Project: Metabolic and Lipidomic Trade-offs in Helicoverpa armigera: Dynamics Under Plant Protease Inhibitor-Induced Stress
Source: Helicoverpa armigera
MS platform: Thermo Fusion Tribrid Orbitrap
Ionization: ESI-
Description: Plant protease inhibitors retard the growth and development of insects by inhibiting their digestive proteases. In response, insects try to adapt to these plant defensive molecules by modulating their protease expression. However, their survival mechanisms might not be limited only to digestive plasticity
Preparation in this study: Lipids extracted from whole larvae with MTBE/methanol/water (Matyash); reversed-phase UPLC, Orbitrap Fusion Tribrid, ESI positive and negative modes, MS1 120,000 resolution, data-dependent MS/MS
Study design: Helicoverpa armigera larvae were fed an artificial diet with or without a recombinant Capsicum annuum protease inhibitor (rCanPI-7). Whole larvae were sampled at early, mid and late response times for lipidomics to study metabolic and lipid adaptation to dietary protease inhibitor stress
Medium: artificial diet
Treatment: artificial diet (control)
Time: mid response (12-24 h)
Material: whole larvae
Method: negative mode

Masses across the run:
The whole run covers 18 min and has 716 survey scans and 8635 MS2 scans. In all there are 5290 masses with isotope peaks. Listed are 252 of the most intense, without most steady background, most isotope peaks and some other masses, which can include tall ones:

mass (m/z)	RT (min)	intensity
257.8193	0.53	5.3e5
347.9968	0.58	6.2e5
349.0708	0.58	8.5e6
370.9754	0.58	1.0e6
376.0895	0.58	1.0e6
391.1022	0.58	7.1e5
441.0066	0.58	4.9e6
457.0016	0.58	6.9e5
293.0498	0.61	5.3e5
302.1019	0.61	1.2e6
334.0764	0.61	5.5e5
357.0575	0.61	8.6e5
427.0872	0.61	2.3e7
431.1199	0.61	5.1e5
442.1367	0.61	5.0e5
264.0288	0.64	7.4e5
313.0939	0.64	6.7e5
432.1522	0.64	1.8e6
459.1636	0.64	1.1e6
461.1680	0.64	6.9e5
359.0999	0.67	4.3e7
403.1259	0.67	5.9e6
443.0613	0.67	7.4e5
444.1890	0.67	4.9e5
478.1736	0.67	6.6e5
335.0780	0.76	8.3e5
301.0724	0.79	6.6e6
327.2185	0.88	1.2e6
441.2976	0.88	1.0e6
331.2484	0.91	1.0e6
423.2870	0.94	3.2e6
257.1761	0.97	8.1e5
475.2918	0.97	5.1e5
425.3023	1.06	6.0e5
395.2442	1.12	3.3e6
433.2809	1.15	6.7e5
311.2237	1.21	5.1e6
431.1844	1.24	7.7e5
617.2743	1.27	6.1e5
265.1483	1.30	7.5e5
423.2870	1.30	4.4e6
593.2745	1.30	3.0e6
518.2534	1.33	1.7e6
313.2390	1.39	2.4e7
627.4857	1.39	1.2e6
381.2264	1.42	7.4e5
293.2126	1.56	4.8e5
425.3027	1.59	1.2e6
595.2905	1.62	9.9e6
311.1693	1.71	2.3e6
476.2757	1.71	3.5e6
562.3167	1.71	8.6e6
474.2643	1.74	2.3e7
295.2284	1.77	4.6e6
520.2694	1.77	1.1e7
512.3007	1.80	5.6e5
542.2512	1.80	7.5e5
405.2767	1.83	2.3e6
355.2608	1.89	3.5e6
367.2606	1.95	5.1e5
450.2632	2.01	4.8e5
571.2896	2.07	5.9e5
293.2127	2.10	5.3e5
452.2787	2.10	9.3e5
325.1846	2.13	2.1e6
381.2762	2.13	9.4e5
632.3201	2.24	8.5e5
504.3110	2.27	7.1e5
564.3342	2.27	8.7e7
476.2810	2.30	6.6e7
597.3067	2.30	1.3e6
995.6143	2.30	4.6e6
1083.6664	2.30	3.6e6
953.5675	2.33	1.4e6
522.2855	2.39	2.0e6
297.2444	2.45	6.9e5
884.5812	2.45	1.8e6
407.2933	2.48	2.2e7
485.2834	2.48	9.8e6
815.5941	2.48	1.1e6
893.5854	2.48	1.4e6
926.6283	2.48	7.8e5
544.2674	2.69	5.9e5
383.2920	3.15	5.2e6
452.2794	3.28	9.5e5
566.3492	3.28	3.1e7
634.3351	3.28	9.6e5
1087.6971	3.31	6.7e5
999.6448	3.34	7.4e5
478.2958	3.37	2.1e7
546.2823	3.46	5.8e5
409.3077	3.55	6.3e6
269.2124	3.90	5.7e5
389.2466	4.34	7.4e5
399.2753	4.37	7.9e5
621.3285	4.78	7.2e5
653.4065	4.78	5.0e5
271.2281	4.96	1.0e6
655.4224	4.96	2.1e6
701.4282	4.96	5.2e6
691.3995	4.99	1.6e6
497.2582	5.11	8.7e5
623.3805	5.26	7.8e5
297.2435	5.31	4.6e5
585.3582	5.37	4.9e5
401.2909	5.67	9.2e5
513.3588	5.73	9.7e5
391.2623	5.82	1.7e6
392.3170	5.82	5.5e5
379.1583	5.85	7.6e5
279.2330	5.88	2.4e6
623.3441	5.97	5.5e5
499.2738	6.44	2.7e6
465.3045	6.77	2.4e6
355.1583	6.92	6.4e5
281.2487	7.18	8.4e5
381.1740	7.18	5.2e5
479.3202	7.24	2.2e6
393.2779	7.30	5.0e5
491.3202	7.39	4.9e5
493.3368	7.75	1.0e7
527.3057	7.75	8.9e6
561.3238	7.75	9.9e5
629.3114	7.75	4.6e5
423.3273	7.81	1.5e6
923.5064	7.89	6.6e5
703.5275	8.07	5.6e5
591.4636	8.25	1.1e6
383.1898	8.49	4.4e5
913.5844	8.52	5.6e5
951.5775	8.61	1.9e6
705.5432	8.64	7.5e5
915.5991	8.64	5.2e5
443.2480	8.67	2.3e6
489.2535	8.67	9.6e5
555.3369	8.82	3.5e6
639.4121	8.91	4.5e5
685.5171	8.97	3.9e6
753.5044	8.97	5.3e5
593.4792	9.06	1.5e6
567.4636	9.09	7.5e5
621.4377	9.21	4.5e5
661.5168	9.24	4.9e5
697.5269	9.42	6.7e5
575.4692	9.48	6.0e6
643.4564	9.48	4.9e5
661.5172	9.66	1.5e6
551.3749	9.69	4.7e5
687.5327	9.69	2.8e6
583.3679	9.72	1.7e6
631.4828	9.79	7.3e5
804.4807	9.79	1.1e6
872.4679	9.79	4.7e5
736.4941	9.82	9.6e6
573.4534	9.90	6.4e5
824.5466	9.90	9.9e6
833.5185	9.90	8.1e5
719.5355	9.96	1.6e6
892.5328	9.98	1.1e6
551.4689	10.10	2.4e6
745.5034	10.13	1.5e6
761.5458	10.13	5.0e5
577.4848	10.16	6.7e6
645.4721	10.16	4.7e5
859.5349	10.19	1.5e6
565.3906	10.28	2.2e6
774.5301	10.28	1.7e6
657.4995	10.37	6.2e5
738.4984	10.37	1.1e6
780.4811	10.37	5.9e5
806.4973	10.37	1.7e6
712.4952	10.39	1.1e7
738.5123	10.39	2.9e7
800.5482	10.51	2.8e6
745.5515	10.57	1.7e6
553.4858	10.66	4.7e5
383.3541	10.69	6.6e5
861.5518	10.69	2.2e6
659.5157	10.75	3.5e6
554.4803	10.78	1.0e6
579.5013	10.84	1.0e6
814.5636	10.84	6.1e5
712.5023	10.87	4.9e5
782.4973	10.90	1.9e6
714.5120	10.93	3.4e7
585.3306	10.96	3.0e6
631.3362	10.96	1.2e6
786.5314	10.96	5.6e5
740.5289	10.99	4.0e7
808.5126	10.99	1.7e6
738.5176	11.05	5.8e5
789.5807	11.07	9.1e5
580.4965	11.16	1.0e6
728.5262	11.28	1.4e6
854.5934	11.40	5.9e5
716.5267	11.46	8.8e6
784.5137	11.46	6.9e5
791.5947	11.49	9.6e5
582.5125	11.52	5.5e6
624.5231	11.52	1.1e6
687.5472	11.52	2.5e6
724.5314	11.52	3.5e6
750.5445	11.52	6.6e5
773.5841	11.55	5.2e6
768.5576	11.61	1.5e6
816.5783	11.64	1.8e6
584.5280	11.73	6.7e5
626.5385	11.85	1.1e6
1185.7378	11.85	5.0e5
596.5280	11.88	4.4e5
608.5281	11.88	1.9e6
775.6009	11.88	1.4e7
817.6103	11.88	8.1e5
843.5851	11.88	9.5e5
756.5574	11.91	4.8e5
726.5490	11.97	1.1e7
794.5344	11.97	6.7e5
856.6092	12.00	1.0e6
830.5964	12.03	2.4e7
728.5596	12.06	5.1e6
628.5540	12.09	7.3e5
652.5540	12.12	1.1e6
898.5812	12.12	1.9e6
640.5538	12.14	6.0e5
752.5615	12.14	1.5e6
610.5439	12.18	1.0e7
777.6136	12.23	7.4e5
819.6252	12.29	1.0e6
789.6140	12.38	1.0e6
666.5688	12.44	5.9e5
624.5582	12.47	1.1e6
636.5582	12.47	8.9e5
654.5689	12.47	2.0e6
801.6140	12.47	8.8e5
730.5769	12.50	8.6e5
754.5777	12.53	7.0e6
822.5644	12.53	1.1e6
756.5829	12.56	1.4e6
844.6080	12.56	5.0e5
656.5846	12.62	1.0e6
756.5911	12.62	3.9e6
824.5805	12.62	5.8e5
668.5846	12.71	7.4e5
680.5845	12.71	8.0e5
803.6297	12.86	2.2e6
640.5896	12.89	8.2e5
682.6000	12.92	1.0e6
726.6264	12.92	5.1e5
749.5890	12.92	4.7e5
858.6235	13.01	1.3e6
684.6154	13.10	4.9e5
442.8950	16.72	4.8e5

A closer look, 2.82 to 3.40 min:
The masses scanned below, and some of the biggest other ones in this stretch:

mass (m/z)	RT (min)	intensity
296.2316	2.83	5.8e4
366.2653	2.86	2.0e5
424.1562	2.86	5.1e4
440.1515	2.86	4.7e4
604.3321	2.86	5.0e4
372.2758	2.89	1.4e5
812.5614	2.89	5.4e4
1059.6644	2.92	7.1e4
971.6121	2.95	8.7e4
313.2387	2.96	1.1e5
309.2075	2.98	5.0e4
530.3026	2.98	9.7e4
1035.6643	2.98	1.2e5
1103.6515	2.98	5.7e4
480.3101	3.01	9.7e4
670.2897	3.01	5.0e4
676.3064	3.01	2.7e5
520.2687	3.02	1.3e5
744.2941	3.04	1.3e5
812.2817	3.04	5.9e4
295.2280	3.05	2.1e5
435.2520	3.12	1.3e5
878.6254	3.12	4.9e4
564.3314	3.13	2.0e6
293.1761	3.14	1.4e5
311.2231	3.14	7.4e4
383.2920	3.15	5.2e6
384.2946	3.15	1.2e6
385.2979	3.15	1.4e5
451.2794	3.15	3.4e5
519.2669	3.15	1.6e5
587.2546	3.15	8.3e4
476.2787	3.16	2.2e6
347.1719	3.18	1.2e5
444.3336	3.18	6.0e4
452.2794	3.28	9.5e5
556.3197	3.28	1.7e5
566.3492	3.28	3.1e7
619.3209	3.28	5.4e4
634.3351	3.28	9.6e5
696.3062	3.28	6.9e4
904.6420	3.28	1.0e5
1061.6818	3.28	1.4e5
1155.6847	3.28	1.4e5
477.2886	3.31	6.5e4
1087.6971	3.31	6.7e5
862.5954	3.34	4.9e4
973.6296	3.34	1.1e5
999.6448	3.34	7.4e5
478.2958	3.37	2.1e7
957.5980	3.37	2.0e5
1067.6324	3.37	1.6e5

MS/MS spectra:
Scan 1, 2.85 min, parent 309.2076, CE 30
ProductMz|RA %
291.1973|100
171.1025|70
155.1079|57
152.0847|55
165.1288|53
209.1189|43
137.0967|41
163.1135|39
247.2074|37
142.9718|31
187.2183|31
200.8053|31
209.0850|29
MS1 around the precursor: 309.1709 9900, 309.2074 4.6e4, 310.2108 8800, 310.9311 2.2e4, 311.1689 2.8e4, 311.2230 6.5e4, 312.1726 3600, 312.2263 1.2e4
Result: Composition C18H29O4-; not identified further. (p = 1.00).
Peak formulas, by exact mass: 291.1973 = C18H27O3- | 247.2074 = C17H27O- | 209.1189 = C12H17O3- | 171.1025 = C9H15O3- | 165.1288 = C11H17O- | 163.1135 = C11H15O- | 155.1079 = C9H15O2- | 152.0847 = C9H12O2-• | 137.0967 = C9H13O-

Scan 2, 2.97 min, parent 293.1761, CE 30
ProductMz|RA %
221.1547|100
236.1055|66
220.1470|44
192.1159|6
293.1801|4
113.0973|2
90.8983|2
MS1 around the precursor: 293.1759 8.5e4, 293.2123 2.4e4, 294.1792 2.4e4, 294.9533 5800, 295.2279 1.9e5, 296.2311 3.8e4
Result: Level 4: C15H22O2 | [M+CH3COO]-.
Peak formulas, by exact mass: 236.1055 = C13H16O4-• | 221.1547 = C14H21O2- | 220.1470 = C14H20O2-•

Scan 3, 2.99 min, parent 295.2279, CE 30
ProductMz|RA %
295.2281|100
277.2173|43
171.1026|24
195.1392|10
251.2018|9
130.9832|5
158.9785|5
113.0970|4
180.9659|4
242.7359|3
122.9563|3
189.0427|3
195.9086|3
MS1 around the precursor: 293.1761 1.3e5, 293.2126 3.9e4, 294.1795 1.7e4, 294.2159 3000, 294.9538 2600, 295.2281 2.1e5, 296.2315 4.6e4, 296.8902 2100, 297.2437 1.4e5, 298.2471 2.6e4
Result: Composition C18H31O3-; not identified further. (p = 1.00). Class: Fatty Acyls.
Peak formulas, by exact mass: 295.2281 = C18H31O3- precursor | 277.2173 = C18H29O2- | 251.2018 = C16H27O2- | 195.1392 = C12H19O2- | 171.1026 = C9H15O3- | 113.0970 = C7H13O-

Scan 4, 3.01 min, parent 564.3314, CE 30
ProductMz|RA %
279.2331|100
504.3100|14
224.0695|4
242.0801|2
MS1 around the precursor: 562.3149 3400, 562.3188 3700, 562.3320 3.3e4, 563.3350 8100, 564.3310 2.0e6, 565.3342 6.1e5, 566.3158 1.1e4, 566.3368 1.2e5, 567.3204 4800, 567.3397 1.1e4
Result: Ion C27H51NO9P-, likely [M+HCOO]- of C26H50NO7P; structure open. (p = 1.00). Class: Glycerophospholipids.
Peak formulas, by exact mass: 504.3100 = C25H47NO7P- | 279.2331 = C18H31O2-

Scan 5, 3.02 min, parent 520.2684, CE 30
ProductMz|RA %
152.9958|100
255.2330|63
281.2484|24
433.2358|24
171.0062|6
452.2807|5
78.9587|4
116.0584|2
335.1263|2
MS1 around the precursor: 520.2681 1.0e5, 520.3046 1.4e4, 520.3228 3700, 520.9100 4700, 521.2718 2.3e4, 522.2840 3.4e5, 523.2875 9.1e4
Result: Composition C24H43NO9P-; not identified further. (p = 0.98).
Peak formulas, by exact mass: 433.2358 = C21H38O7P- | 281.2484 = C18H33O2- | 255.2330 = C16H31O2- | 171.0062 = C3H8O6P- | 152.9958 = C3H6O5P- | 78.9587 = O3P-

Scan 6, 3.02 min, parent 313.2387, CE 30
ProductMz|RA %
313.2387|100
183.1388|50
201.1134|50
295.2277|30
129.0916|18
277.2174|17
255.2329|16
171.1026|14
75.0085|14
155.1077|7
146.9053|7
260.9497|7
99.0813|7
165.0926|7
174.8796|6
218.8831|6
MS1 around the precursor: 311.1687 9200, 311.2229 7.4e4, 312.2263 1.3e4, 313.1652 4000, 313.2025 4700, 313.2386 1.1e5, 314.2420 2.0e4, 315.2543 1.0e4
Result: Ion C18H33O4-, likely [M-H]- of C18H34O4; structure open. (p = 0.96).
Peak formulas, by exact mass: 313.2387 = C18H33O4- precursor | 295.2277 = C18H31O3- | 277.2174 = C18H29O2- | 255.2329 = C16H31O2- | 201.1134 = C10H17O4- | 183.1388 = C11H19O2- | 171.1026 = C9H15O3- | 165.0926 = C10H13O2- | 155.1077 = C9H15O2- | 129.0916 = C7H13O2- | 99.0813 = C6H11O- | 75.0085 = C2H3O3-

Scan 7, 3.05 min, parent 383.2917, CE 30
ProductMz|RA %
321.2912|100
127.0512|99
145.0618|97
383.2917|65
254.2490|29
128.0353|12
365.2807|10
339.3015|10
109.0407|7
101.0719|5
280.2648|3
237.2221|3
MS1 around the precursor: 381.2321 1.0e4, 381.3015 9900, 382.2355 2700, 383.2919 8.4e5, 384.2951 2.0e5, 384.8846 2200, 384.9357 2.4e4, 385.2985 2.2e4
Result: Composition C21H39N2O4-; not identified further. (p = 1.00). Class: Carboxylic acids and derivatives.
Peak formulas, by exact mass: 383.2917 = C21H39N2O4- precursor | 365.2807 = C21H37N2O3- | 339.3015 = C20H39N2O2- | 321.2912 = C20H37N2O- | 254.2490 = C16H32NO- | 145.0618 = C5H9N2O3- | 128.0353 = C5H6NO3- | 127.0512 = C5H7N2O2- | 109.0407 = C5H5N2O- | 101.0719 = C4H9N2O-

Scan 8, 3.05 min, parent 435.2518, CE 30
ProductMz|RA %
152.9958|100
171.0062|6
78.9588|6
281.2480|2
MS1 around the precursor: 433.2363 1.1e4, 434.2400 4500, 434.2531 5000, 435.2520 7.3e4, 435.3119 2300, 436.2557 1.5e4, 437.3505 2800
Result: Composition C21H40O7P-; not identified further. May be an in-source fragment. (p = 1.00).
Peak formulas, by exact mass: 171.0062 = C3H8O6P- | 152.9958 = C3H6O5P- | 78.9588 = O3P-

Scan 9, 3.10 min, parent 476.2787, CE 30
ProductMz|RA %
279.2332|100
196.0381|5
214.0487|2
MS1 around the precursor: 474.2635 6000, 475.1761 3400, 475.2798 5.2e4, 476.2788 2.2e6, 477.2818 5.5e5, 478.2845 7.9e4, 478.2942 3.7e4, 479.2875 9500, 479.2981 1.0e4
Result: Ion C23H43NO7P-, likely [M-H]- of C23H44NO7P; structure open. (p = 1.00). Class: Glycerophospholipids.
Peak formulas, by exact mass: 279.2332 = C18H31O2- | 196.0381 = C5H11NO5P-

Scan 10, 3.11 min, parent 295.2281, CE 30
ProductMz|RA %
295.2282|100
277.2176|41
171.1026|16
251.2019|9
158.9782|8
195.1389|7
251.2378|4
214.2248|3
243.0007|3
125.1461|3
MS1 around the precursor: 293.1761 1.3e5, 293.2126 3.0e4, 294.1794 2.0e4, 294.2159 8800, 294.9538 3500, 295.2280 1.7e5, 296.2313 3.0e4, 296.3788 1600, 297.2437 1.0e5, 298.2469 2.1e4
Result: Composition C18H31O3-; not identified further. (p = 1.00). Class: Fatty Acyls.
Peak formulas, by exact mass: 295.2282 = C18H31O3- precursor | 277.2176 = C18H29O2- | 251.2378 = C17H31O- | 251.2019 = C16H27O2- | 195.1389 = C12H19O2- | 171.1026 = C9H15O3-

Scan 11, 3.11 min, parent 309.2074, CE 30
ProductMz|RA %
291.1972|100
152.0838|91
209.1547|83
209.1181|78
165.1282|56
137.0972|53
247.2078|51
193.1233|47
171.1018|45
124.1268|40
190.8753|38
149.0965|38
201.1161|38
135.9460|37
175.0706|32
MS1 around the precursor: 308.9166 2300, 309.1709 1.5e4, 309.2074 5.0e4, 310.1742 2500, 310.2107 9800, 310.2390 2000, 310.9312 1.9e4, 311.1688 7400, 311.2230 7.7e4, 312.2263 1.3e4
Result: Composition C18H29O4-; not identified further. (p = 1.00).
Peak formulas, by exact mass: 291.1972 = C18H27O3- | 247.2078 = C17H27O- | 209.1547 = C13H21O2- | 209.1181 = C12H17O3- | 193.1233 = C12H17O2- | 171.1018 = C9H15O3- | 165.1282 = C11H17O- | 152.0838 = C9H12O2-• | 149.0965 = C10H13O- | 137.0972 = C9H13O-

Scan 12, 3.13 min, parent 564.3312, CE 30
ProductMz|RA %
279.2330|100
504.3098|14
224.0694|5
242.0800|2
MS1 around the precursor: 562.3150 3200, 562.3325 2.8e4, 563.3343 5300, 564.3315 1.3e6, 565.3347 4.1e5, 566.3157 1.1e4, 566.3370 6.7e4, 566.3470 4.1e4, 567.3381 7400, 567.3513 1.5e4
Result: Ion C27H51NO9P-, likely [M+HCOO]- of C26H50NO7P; structure open. (p = 1.00). Class: Glycerophospholipids.
Peak formulas, by exact mass: 504.3098 = C25H47NO7P- | 279.2330 = C18H31O2- | 224.0694 = C7H15NO5P-

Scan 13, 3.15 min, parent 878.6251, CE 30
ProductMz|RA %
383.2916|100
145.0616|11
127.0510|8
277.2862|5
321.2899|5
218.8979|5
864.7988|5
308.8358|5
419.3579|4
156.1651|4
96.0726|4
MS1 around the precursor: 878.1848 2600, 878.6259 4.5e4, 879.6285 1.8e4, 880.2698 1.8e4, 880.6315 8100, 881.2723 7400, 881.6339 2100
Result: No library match. Formula: undetermined.

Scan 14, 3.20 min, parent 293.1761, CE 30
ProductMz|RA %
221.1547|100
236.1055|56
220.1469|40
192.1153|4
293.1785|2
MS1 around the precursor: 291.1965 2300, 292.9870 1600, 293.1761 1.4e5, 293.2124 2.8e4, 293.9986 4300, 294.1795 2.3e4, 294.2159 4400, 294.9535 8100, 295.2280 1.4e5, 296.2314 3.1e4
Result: Level 4: C17H25O4-.
Peak formulas, by exact mass: 293.1785 = C17H25O4- precursor | 236.1055 = C13H16O4-• | 221.1547 = C14H21O2- | 220.1469 = C14H20O2-•

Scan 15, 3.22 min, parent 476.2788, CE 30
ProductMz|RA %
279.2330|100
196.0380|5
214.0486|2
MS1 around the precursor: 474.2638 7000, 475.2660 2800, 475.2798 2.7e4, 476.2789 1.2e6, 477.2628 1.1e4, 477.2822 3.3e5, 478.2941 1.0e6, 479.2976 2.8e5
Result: Ion C23H43NO7P-, likely [M-H]- of C23H44NO7P; structure open. (p = 1.00).
Peak formulas, by exact mass: 279.2330 = C18H31O2- | 196.0380 = C5H11NO5P-

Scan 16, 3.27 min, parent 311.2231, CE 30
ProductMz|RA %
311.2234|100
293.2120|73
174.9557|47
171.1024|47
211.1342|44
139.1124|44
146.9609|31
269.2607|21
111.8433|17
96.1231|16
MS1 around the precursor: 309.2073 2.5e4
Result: Composition C18H31O4-; not identified further. May be an in-source fragment. (p = 1.00).
Peak formulas, by exact mass: 311.2234 = C18H31O4- precursor | 293.2120 = C18H29O3- | 211.1342 = C12H19O3- | 171.1024 = C9H15O3- | 139.1124 = C9H15O-

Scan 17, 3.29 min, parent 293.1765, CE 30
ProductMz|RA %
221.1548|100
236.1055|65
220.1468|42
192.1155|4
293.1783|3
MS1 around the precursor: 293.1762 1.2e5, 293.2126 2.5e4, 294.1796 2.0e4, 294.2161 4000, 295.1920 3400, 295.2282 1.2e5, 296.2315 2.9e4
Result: Level 4: C17H25O4-.
Peak formulas, by exact mass: 293.1783 = C17H25O4- precursor | 236.1055 = C13H16O4-• | 221.1548 = C14H21O2- | 220.1468 = C14H20O2-•

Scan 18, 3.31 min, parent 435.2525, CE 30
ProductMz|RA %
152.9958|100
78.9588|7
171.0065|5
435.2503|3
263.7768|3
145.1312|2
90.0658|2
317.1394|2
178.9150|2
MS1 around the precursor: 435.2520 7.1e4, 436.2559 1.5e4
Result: Composition C21H40O7P-; not identified further. (p = 1.00). Class: Glycerophospholipids. May be an in-source fragment.
Peak formulas, by exact mass: 435.2503 = C21H40O7P- precursor | 171.0065 = C3H8O6P- | 152.9958 = C3H6O5P- | 78.9588 = O3P-

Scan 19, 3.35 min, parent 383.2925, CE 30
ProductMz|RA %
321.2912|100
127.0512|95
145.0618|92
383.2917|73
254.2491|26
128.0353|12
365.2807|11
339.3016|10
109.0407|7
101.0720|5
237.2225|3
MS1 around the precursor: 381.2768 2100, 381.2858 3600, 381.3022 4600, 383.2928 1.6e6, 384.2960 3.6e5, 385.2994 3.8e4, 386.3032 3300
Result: Composition C21H39N2O4-; not identified further. (p = 1.00). Class: Carboxylic acids and derivatives.
Peak formulas, by exact mass: 383.2917 = C21H39N2O4- precursor | 365.2807 = C21H37N2O3- | 339.3016 = C20H39N2O2- | 321.2912 = C20H37N2O- | 254.2491 = C16H32NO- | 145.0618 = C5H9N2O3- | 128.0353 = C5H6NO3- | 127.0512 = C5H7N2O2- | 109.0407 = C5H5N2O- | 101.0720 = C4H9N2O-

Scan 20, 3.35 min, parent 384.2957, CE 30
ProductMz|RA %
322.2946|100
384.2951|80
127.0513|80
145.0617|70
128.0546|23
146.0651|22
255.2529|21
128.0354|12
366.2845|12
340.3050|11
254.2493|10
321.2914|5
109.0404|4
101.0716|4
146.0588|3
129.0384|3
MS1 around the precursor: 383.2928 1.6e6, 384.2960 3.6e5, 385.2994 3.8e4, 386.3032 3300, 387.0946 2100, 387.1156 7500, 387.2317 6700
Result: Composition C21H39N2O4-; not identified further. What was isolated is the M+1 isotope of that ion.

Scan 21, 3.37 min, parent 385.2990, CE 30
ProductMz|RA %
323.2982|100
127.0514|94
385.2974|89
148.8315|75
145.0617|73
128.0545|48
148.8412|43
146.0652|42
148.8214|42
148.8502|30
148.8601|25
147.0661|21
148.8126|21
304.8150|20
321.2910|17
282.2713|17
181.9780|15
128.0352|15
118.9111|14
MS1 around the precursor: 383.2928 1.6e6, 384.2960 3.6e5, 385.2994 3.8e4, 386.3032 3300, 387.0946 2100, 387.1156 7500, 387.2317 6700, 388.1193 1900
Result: Tentative composition C21H39N2O4-. What was isolated is the M+2 isotope of that ion.

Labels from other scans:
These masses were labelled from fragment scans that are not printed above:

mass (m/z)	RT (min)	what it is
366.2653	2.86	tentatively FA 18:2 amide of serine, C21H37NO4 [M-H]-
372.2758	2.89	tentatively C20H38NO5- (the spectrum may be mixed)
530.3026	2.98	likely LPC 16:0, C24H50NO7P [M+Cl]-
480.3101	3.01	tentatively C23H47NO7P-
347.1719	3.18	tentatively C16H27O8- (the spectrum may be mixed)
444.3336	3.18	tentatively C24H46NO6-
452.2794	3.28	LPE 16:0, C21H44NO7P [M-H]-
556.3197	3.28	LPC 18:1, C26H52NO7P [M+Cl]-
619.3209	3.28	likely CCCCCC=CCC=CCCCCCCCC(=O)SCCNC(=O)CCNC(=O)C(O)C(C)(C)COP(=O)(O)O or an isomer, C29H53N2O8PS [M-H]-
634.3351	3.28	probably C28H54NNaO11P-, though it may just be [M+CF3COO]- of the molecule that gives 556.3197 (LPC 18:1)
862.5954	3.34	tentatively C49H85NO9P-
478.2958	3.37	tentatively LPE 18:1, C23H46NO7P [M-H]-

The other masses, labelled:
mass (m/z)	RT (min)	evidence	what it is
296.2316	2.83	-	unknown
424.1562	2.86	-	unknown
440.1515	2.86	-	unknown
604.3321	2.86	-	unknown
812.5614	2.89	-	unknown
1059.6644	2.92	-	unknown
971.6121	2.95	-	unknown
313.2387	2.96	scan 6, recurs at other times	probably C18H34O4 [M-H]- (perhaps background, or a peak's tail)
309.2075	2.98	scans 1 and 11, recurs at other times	C18H29O4- (perhaps background, or a peak's tail)
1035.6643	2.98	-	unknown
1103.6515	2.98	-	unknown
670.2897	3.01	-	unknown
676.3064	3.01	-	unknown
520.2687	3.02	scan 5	C24H43NO9P-
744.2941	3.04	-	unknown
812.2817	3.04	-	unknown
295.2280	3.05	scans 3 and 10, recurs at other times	C18H31O3- (perhaps background, or a peak's tail)
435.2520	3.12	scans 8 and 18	C21H40O7P-
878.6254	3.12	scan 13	unknown
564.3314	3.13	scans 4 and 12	probably C26H50NO7P [M+HCOO]-
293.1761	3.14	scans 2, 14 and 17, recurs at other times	probably C15H22O2 [M+CH3COO]- (perhaps background, or a peak's tail)
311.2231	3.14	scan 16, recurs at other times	C18H31O4- (perhaps background, or a peak's tail)
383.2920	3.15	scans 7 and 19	C21H39N2O4-
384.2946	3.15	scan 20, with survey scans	probably an isotope peak of 383.2920
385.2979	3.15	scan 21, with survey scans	probably an isotope peak of 383.2920
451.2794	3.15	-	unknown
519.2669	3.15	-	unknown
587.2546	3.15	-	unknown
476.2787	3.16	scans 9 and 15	probably C23H44NO7P [M-H]-
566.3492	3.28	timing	probably [M+HCOO]- of the molecule that gives 556.3197 (LPC 18:1)
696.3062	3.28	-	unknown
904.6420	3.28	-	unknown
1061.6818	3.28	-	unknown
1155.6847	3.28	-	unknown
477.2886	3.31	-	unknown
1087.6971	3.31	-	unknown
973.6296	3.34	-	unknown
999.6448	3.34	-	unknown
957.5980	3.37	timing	probably [2M-H]- of the molecule that gives 478.2958 (tentatively LPE 18:1)
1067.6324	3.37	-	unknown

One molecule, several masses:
- At 3.28 min, 2 masses probably come from one molecule, LPC 18:1 (C26H52NO7P): 556.3197 [M+Cl]- and 566.3492 [M+HCOO]-.
- At 3.37 min, 2 masses probably come from one molecule, tentatively LPE 18:1 (C23H46NO7P): 478.2958 [M-H]- and 957.5980 [2M-H]-.